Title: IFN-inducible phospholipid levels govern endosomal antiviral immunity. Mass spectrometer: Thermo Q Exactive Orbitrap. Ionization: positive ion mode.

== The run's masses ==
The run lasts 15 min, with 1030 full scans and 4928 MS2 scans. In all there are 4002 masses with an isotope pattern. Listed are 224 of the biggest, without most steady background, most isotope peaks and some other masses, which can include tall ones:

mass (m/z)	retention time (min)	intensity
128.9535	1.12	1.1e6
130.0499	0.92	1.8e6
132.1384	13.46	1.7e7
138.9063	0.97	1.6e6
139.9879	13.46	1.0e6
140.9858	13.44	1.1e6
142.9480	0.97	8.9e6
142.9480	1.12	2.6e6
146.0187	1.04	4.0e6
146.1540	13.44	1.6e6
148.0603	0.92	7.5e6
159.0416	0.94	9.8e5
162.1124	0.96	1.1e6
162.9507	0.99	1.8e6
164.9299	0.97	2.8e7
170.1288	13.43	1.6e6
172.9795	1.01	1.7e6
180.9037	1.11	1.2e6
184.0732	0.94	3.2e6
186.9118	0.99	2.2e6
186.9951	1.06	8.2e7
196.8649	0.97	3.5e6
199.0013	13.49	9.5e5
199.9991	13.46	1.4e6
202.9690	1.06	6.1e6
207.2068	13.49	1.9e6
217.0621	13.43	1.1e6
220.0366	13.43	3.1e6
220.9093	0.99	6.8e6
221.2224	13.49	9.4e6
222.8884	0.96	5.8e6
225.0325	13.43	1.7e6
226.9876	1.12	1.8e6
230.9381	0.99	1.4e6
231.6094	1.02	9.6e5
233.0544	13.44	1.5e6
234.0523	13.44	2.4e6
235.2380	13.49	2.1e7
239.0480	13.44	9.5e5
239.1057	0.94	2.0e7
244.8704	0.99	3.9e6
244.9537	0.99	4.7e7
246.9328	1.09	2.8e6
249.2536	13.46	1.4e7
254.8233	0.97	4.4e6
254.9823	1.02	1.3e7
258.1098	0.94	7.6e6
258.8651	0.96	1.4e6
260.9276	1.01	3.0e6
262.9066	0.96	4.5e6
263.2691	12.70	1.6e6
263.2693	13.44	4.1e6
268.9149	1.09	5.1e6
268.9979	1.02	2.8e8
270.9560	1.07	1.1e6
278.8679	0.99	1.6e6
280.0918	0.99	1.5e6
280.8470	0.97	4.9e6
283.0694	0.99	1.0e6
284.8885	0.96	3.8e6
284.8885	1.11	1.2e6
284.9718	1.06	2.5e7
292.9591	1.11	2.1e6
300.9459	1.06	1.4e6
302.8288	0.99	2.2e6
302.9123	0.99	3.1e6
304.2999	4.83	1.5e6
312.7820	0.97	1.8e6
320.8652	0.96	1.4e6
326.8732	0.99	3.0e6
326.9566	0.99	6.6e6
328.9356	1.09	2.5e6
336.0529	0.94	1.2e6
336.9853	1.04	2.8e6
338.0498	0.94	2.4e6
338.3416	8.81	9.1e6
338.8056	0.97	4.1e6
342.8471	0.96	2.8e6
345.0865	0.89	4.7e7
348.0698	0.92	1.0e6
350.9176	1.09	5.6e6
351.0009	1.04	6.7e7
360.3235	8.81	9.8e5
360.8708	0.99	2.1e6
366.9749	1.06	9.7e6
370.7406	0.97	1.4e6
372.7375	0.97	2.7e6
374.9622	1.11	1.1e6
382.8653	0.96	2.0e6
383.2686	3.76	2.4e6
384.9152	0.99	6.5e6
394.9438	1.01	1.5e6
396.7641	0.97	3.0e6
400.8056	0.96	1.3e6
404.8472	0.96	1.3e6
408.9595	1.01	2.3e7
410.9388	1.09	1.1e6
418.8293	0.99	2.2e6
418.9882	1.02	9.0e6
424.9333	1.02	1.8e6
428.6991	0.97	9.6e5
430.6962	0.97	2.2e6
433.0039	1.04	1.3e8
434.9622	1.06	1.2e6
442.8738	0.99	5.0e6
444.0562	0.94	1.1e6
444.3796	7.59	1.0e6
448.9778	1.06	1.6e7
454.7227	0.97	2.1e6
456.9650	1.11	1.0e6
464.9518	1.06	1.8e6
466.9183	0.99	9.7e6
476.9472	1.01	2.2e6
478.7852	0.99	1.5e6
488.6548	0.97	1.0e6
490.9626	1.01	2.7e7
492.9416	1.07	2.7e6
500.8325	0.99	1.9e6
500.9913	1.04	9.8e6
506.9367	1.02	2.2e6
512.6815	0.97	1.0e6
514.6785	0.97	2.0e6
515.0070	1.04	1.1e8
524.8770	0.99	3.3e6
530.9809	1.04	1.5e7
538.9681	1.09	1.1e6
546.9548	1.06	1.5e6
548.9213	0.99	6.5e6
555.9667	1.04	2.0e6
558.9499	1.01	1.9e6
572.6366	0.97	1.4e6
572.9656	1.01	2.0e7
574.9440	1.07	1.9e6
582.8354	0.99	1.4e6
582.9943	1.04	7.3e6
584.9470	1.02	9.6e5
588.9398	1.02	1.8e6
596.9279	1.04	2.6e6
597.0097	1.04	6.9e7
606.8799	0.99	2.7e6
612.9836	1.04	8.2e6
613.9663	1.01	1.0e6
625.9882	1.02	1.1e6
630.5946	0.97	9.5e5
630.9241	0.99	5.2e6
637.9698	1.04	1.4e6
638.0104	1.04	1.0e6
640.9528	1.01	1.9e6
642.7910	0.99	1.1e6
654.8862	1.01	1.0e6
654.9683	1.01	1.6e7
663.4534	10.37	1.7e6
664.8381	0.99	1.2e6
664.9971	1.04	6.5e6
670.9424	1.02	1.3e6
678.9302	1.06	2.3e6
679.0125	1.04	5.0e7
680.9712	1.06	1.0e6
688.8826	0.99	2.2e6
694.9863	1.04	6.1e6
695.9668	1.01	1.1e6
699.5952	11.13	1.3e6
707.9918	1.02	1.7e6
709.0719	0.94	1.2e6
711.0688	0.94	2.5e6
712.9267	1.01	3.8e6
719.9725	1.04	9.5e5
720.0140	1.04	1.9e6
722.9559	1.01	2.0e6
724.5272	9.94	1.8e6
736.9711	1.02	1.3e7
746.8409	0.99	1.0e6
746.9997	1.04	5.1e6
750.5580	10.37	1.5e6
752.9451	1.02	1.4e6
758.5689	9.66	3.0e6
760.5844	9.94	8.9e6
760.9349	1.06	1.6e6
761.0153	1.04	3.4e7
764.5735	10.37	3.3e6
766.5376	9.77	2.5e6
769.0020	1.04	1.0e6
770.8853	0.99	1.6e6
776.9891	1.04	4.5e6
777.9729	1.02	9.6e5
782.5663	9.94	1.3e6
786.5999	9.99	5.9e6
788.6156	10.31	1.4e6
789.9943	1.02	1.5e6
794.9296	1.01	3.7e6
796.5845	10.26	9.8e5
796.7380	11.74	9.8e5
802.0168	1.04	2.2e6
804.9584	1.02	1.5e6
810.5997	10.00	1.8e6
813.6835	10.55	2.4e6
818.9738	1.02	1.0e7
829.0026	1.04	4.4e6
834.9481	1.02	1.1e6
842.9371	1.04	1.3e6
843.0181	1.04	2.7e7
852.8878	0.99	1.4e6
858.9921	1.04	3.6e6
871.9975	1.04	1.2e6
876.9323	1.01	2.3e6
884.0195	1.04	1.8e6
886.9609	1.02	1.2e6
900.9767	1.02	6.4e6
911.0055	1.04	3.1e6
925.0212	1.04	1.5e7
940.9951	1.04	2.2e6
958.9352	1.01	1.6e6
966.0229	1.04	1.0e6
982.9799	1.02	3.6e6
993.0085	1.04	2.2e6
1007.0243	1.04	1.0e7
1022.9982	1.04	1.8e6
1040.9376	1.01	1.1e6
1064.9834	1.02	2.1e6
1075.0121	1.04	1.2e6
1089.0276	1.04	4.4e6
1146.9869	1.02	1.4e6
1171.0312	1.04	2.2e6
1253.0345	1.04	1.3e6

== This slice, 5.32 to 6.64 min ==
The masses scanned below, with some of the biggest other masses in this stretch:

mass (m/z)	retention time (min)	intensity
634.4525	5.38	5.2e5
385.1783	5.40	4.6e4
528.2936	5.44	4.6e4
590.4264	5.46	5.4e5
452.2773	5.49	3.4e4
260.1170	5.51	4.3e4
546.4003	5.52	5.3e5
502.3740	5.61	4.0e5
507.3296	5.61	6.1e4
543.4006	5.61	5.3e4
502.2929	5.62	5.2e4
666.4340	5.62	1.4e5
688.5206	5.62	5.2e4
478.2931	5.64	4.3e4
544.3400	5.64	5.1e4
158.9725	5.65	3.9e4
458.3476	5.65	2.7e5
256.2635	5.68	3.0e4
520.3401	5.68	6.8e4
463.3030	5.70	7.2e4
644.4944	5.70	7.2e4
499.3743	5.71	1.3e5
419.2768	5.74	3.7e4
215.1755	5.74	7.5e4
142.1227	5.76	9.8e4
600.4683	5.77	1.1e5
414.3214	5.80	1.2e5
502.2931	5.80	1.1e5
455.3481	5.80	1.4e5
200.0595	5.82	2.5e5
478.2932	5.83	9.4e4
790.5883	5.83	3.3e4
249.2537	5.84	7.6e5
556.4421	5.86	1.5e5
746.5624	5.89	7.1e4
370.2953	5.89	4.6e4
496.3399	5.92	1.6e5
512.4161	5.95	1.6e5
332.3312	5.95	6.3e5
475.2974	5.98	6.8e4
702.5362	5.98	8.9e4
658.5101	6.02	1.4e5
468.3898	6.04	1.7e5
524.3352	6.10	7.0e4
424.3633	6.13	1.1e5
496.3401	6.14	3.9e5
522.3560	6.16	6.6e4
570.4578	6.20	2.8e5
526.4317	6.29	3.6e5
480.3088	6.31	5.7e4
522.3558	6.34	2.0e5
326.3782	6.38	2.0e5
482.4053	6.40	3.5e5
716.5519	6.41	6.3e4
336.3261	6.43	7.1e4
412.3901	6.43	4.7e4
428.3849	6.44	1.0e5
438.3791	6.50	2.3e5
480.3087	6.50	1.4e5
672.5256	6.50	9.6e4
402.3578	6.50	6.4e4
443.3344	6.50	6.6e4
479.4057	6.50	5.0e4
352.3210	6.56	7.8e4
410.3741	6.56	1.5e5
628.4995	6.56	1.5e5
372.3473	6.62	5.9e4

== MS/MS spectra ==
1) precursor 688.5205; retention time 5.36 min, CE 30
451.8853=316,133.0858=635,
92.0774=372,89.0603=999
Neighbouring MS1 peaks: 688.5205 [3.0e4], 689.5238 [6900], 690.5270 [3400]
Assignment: Assigned product ions: 133.0858 C6H13O3+, 89.0603 C4H9O2+. Likely formula C34H70O12 ([M+NH4]+, ion C34H74NO12+).

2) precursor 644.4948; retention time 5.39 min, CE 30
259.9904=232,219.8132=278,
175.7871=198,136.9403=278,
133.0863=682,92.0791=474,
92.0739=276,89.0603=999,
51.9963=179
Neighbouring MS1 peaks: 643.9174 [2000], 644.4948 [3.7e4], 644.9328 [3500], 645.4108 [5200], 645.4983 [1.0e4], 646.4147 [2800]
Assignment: Fragments: 133.0863 C6H13O3+, 89.0603 C4H9O2+. Tentatively CCCCCCCCCCCCOCCOCCOCCOCCOCCOCCOCCOCCOCCOCCO or a related isomer (C32H66O11, [M+NH4]+). Some main peaks are unassigned, so the spectrum may be mixed.

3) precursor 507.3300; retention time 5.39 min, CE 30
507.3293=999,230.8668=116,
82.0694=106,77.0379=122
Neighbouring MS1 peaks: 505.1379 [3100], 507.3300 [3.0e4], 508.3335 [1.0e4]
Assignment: Composition C27H48NaO7+; not identified further. This ion alone may not settle the call.

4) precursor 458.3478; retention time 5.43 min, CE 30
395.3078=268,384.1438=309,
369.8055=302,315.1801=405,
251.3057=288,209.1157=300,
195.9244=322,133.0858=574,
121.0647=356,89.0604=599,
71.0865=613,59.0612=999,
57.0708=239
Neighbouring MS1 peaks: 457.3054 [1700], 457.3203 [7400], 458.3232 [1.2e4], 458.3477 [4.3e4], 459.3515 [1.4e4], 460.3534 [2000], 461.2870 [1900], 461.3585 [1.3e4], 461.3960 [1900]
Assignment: Assigned ions: 121.0647 C8H9O+, 71.0865 C5H11+, 57.0708 C4H9+. Ion formula probably C25H48NO6+.

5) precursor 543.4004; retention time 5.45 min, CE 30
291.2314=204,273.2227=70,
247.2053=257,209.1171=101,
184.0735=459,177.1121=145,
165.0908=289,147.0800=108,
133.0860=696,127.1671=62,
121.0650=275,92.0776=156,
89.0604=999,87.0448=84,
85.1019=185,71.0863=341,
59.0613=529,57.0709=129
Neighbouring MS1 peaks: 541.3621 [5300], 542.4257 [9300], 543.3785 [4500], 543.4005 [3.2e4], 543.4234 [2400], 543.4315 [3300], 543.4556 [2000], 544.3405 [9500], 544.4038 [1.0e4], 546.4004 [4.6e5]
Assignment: Fragments with one fitting formula: 121.0650 C8H9O+, 89.0604 C4H9O2+, 87.0448 C4H7O2+, 85.1019 C6H13+, 71.0863 C5H11+.

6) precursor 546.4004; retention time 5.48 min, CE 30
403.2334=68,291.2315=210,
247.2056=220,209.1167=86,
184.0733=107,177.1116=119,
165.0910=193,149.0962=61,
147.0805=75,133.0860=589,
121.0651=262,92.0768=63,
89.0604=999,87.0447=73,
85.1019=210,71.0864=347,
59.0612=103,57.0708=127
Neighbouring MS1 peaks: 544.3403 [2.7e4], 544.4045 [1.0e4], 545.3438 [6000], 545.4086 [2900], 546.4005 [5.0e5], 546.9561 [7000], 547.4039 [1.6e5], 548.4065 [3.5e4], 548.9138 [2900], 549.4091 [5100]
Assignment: Likely formula C29H52O8 ([M+NH4]+, ion C29H56NO8+). Class: Phenol ethers.
Ranked candidates for C29H52O8 [M+NH4]+: CCCCCCCCCc1ccc(OCCOCCOCCOCCOCCOCCOCCO)cc1, p=0.49 | CCCCCCC(C)(C)c1ccc(OCCOCCOCCOCCOCCOCCOCCO)cc1, p=0.06 | CCC(C)CCC(CC)c1ccc(OCCOCCOCCOCCOCCOCCOCCO)cc1, p=0.05 | CC(C)CCCCCCc1ccc(OCCOCCOCCOCCOCCOCCOCCO)cc1, p=0.03 | none of these, p=0.37

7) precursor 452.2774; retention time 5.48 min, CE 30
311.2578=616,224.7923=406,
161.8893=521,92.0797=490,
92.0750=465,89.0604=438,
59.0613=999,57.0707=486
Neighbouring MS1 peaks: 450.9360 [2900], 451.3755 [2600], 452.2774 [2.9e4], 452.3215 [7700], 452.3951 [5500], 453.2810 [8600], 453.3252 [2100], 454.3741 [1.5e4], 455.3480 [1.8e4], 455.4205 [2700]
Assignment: Fragments are those of a lysophosphatidylethanolamine. Mass fits LPE 16:1, C21H42NO7P, as [M+H]+.

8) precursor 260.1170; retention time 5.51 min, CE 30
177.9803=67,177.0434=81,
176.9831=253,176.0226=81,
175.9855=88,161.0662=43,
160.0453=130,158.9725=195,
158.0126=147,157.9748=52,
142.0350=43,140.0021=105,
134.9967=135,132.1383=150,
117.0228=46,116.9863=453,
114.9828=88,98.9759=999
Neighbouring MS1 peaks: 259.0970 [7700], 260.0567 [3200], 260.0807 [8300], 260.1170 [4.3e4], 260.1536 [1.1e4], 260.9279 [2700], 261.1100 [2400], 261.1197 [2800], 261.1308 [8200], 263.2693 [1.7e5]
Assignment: Probably not a sample metabolite as such: calcium adduct ion, CaC10H22NO4+. A better scan would help confirm this.

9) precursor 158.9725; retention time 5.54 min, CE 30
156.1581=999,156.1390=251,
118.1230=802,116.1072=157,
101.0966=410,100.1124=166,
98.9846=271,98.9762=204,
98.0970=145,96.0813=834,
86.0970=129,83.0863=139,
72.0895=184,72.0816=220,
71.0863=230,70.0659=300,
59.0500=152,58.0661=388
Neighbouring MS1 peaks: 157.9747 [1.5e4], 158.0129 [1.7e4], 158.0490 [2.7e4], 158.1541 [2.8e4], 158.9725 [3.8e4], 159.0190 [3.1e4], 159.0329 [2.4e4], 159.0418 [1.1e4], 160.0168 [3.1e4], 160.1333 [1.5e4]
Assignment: No annotation. The spectrum may be mixed.

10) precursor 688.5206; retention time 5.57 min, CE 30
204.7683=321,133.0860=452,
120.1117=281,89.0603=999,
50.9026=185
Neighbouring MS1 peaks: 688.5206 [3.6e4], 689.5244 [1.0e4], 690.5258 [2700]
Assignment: Fragment formulas: 133.0860 C6H13O3+, 89.0603 C4H9O2+. Tentatively CCCCCCCCCCCCOCCOCCOCCOCCOCCOCCOCCOCCOCCOCCOCCO or a related isomer (C34H70O12, [M+NH4]+).
Ranked candidates for C34H70O12 [M+NH4]+: CCCCCCCCCCCCOCCOCCOCCOCCOCCOCCOCCOCCOCCOCCOCCO, p=0.37 | CCCCCCCOCCOCCOCCOCCOCCOCCOCCOCCOCCOCCOCCOCCCCC, p=0.04 | CCCCCCCCCOCCOCCOCCOCCOCCOCCOCCOCCOCCOCCOCCOCCC, p=0.04 | CCCCCCOCCOCCOCCOCCOCCOCCOCCOCCOCCOCCOCCOCCCCCC, p=0.04 | none of these, p=0.51

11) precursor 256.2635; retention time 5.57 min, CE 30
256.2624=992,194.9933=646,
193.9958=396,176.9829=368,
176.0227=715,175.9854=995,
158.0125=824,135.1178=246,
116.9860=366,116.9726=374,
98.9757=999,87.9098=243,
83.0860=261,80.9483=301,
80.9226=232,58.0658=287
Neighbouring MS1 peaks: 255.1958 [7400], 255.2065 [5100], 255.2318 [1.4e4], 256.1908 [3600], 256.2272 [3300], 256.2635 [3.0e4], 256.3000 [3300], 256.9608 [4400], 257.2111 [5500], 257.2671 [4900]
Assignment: Fragments with one fitting formula: 83.0860 C6H11+, 58.0658 C3H8N+.

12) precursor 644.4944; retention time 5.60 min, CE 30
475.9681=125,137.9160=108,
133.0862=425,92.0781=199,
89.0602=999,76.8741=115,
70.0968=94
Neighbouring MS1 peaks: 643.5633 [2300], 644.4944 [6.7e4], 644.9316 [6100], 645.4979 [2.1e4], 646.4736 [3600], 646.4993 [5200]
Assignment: Tentatively CCCCCCCCCCCCOCCOCCOCCOCCOCCOCCOCCOCCOCCOCCO or a related isomer (C32H66O11, [M+NH4]+). Class: Organooxygen compounds.

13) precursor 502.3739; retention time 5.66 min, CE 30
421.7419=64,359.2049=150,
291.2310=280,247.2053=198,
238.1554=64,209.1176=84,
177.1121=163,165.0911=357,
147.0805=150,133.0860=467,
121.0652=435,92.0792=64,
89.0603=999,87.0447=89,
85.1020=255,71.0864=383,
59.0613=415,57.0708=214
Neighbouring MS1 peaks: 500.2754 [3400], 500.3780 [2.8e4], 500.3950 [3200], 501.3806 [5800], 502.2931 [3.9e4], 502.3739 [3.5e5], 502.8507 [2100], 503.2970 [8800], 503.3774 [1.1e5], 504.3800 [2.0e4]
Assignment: Fragment formulas: 165.0911 C10H13O2+, 121.0652 C8H9O+, 85.1020 C6H13+, 71.0864 C5H11+. Likely formula C27H48O7 ([M+NH4]+, ion C27H52NO7+). Class: Phenol ethers.
Ranked candidates for C27H48O7 [M+NH4]+: CCCCCCCCCc1ccc(OCCOCCOCCOCCOCCOCCO)cc1, p=0.50 | CCCCCCC(C)(C)c1ccc(OCCOCCOCCOCCOCCOCCO)cc1, p=0.07 | none of these, p=0.43

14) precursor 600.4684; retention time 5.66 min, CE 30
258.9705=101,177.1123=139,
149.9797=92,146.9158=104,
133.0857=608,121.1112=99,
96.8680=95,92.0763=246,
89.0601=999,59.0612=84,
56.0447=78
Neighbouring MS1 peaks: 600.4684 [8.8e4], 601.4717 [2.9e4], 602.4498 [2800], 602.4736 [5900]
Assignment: Fragments: 177.1123 C8H17O4+, 133.0857 C6H13O3+, 89.0601 C4H9O2+. Polidocanol, CCCCCCCCCCCCOCCOCCOCCOCCOCCOCCOCCOCCOCCO or a close isomer (C30H62O10, [M+NH4]+). Class: Organooxygen compounds.
Ranked candidates for C30H62O10 [M+NH4]+: Polidocanol, CCCCCCCCCCCCOCCOCCOCCOCCOCCOCCOCCOCCOCCO, p=0.29 | none of these, p=0.71

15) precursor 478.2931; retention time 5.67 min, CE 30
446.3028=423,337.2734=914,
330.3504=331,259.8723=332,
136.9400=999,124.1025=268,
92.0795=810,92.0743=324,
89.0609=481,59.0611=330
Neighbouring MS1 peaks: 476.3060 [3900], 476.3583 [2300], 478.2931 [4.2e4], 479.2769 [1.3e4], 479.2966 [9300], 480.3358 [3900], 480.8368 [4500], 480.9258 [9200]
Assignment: Lipid: LPE 18:2 (C23H44NO7P, [M+H]+).

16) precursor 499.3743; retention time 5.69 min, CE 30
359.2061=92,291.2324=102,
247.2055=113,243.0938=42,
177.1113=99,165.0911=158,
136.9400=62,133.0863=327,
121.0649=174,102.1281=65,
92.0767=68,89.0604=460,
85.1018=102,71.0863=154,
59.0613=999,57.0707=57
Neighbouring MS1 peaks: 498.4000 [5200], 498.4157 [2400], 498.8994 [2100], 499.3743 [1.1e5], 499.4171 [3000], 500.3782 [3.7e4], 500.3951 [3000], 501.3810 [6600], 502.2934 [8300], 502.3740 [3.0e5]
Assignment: Composition C27H51N2O6+; not identified further. This ion alone may not settle the call.

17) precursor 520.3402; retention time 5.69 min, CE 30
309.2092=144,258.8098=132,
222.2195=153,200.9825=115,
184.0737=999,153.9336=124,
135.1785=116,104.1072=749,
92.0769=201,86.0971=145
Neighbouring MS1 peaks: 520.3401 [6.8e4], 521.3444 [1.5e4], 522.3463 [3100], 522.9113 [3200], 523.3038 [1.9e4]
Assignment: Fragments: 184.0737 C5H15NO4P+, 104.1072 C5H14NO+. Fragments are those of a lysophosphatidylcholine. Mass fits LPC 18:2, C26H50NO7P, as [M+H]+.

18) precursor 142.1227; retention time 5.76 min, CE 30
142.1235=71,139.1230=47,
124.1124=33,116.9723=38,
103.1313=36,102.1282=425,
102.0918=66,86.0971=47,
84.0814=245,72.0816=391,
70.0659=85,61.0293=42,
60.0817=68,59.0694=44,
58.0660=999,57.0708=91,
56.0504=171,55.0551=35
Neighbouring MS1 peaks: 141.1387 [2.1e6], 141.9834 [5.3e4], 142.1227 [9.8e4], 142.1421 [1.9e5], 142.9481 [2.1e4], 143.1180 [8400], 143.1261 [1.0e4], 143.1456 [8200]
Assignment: Fragment formulas: 84.0814 C5H10N+, 72.0816 C4H10N+, 58.0660 C3H8N+. Likely formula C8H15NO ([M+H]+, ion C8H16NO+). The spectrum may be mixed.

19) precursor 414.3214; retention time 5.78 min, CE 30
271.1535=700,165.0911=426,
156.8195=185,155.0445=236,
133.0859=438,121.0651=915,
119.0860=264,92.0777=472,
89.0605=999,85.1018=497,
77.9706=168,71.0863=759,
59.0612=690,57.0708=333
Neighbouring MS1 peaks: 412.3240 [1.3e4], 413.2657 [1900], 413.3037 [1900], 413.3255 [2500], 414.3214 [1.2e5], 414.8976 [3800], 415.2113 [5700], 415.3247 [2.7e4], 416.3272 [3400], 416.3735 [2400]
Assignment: Assigned product ions: 121.0651 C8H9O+, 71.0863 C5H11+. Likely formula C23H40O5 ([M+NH4]+, ion C23H44NO5+).

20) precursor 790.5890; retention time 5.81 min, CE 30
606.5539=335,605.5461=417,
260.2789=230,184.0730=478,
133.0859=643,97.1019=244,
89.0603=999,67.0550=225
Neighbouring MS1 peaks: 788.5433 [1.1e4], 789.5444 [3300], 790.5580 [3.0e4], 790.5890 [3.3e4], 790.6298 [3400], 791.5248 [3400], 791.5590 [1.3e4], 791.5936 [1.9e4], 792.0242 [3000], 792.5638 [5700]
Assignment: Fragments with one fitting formula: 97.1019 C7H13+, 89.0603 C4H9O2+, 67.0550 C5H7+.

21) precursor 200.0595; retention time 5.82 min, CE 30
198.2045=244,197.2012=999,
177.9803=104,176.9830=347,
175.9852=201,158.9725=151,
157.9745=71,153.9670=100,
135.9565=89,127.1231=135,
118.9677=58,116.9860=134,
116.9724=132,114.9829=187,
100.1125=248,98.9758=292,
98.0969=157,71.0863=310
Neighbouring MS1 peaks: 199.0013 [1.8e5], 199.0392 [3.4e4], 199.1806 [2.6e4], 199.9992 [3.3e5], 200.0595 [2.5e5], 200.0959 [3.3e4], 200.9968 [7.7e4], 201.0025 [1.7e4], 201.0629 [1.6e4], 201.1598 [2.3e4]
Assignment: Fragments with one fitting formula: 71.0863 C5H11+. The spectrum may be mixed.

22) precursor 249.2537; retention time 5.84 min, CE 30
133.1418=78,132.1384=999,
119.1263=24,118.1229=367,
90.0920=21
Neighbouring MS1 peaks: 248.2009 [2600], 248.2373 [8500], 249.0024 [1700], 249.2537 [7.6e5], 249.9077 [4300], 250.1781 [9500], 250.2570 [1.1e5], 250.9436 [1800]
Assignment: Fragments with one fitting formula: 132.1384 C7H18NO+, 118.1229 C6H16NO+.

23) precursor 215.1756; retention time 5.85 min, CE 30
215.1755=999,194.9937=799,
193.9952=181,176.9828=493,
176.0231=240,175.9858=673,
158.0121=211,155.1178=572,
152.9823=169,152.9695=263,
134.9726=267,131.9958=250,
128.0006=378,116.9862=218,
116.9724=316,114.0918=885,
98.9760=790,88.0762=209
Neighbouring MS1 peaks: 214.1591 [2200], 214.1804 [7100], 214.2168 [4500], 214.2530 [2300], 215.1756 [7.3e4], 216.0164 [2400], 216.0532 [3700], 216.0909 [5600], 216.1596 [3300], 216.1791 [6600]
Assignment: Ion formula probably C11H23N2O2+. This spectrum alone may not be enough to confirm it. Some main peaks are unassigned, so the spectrum may be mixed.

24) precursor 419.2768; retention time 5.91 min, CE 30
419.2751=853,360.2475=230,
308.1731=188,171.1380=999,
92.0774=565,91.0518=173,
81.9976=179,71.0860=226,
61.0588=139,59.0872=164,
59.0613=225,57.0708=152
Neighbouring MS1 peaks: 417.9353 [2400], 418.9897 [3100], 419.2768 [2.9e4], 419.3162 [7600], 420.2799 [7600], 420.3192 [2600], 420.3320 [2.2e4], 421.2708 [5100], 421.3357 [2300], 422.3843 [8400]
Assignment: Comes out with scan 19, and together they fit one molecule, C23H40O5, as [M+NH4]+ there and [M+Na]+ here. Without that clue: Fragments with one fitting formula: 71.0860 C5H11+, 57.0708 C4H9+.

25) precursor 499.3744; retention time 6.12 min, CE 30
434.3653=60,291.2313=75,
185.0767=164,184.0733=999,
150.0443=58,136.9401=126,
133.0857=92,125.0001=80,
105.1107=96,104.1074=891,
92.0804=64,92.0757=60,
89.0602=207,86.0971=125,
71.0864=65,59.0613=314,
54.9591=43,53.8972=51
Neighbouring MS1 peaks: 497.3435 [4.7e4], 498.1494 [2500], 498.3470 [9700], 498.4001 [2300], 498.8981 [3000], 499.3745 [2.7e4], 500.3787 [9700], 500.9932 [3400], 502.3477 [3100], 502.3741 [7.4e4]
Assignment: Fragments with one fitting formula: 104.1074 C5H14NO+, 89.0602 C4H9O2+, 86.0971 C5H12N+, 71.0864 C5H11+, 59.0613 C2H7N2+.

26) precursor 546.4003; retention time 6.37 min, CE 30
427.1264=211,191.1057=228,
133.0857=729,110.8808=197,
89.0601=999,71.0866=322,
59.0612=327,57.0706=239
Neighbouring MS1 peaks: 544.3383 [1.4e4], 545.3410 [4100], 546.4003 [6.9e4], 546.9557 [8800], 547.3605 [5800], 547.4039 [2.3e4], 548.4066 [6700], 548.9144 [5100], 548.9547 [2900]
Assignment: Ion formula probably C29H56NO8+. This spectrum alone may not be enough to confirm it.
Ranked candidates for C29H52O8 [M+NH4]+: CCCCCCC(C)(C)c1ccc(OCCOCCOCCOCCOCCOCCOCCO)cc1, p=0.30 | CCCCCCCCCc1ccc(OCCOCCOCCOCCOCCOCCOCCO)cc1, p=0.06 | CCCCCC(C)(CC)c1ccc(OCCOCCOCCOCCOCCOCCOCCO)cc1, p=0.03 | none of these, p=0.61

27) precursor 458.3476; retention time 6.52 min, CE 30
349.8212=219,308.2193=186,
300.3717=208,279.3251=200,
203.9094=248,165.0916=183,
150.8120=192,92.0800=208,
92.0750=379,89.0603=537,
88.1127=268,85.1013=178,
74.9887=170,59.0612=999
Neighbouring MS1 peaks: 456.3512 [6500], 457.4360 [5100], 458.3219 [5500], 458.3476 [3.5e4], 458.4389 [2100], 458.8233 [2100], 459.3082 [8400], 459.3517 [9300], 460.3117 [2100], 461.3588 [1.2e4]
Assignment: Fragments with one fitting formula: 89.0603 C4H9O2+, 88.1127 C5H14N+, 85.1013 C6H13+, 59.0612 C2H7N2+.

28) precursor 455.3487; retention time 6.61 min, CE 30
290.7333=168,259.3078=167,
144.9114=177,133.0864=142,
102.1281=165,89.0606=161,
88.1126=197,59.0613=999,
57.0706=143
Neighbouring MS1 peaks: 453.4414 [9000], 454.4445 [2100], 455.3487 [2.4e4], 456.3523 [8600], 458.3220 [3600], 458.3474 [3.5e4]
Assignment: Fragments with one fitting formula: 133.0864 C6H13O3+, 102.1281 C6H16N+, 89.0606 C4H9O2+, 88.1126 C5H14N+, 57.0706 C4H9+.

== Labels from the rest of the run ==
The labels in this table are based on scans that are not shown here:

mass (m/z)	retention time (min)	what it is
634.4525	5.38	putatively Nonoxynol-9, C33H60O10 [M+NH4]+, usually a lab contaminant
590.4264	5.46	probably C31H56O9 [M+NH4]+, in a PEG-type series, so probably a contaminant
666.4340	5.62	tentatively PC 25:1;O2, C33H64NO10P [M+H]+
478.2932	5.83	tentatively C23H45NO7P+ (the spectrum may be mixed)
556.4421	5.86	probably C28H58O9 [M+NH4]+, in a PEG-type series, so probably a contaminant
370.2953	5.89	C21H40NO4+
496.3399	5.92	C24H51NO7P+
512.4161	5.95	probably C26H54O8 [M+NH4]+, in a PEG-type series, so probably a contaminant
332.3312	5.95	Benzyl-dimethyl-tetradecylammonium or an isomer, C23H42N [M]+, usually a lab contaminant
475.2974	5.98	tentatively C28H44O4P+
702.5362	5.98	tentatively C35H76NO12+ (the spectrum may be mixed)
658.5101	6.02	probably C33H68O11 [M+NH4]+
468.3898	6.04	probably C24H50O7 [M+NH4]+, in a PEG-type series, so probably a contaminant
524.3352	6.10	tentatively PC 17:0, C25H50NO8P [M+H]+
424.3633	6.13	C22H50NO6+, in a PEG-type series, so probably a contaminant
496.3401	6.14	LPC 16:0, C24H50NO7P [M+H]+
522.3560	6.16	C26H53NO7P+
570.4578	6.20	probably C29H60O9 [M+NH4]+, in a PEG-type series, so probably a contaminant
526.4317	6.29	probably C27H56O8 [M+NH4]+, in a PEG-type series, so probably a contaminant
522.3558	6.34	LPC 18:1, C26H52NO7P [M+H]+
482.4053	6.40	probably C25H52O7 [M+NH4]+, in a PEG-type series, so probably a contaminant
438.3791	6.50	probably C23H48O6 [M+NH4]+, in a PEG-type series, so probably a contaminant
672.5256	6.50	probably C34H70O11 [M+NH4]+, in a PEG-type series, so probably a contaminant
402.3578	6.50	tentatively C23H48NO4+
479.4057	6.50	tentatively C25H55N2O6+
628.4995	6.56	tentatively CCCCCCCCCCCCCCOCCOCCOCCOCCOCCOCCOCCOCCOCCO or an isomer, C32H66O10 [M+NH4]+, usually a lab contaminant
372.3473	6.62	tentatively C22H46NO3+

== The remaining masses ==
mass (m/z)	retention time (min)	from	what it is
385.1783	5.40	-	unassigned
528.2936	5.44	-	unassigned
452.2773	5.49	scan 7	LPE 16:1, C21H42NO7P [M+H]+
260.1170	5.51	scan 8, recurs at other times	probably a calcium adduct ion (perhaps background, or a peak's tail)
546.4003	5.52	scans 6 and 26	probably C29H52O8 [M+NH4]+, in a PEG-type series, so probably a contaminant
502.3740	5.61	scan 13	probably C27H48O7 [M+NH4]+, in a PEG-type series, so probably a contaminant
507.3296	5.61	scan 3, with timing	probably [M+Na]+ of the molecule that gives 502.3740 (C27H48O7), in a PEG-type series, so probably a contaminant
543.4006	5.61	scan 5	unassigned
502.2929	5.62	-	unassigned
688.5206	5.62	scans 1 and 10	tentatively CCCCCCCCCCCCOCCOCCOCCOCCOCCOCCOCCOCCOCCOCCOCCO or an isomer, C34H70O12 [M+NH4]+, usually a lab contaminant
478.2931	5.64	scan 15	LPE 18:2, C23H44NO7P [M+H]+
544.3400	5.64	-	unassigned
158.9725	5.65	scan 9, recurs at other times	unassigned (perhaps background, or a peak's tail)
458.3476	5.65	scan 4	tentatively C25H48NO6+, in a PEG-type series, so probably a contaminant
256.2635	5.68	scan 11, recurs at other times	unassigned (perhaps background, or a peak's tail)
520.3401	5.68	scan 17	LPC 18:2, C26H50NO7P [M+H]+
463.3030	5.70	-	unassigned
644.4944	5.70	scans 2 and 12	tentatively CCCCCCCCCCCCOCCOCCOCCOCCOCCOCCOCCOCCOCCOCCO or an isomer, C32H66O11 [M+NH4]+ (the spectrum may be mixed), usually a lab contaminant
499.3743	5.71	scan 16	probably C27H51N2O6+
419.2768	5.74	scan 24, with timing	probably [M+Na]+ of the molecule that gives 414.3214 (C23H40O5), in a PEG-type series, so probably a contaminant
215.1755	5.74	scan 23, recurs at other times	tentatively C11H23N2O2+ (the spectrum may be mixed) (perhaps background, or a peak's tail)
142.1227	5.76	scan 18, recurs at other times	probably C8H15NO [M+H]+ (the spectrum may be mixed) (perhaps background, or a peak's tail)
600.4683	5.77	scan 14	Polidocanol or an isomer, C30H62O10 [M+NH4]+, usually a lab contaminant
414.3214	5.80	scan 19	probably C23H40O5 [M+NH4]+, in a PEG-type series, so probably a contaminant
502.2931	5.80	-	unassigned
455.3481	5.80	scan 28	unassigned
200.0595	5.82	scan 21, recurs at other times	unassigned (perhaps background, or a peak's tail)
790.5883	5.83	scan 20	unassigned
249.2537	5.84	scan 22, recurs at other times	unassigned (perhaps background, or a peak's tail)
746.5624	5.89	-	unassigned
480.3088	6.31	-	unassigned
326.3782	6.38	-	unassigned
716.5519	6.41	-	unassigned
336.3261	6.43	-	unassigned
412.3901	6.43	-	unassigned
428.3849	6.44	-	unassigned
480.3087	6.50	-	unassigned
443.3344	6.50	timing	probably [M+Na]+ of the molecule that gives 438.3791 (C23H48O6), in a PEG-type series, so probably a contaminant
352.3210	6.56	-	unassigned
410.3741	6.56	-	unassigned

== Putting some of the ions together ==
- At 5.61 min, 2 masses probably come from one molecule, C27H48O7, in a PEG-type series, so probably a contaminant: 502.3740 [M+NH4]+ and 507.3296 [M+Na]+.
- At 5.80 min, 2 masses probably come from one molecule, C23H40O5, in a PEG-type series, so probably a contaminant: 414.3214 [M+NH4]+ and 419.2768 [M+Na]+.
- At 6.50 min, 2 masses probably come from one molecule, C23H48O6, in a PEG-type series, so probably a contaminant: 438.3791 [M+NH4]+ and 443.3344 [M+Na]+.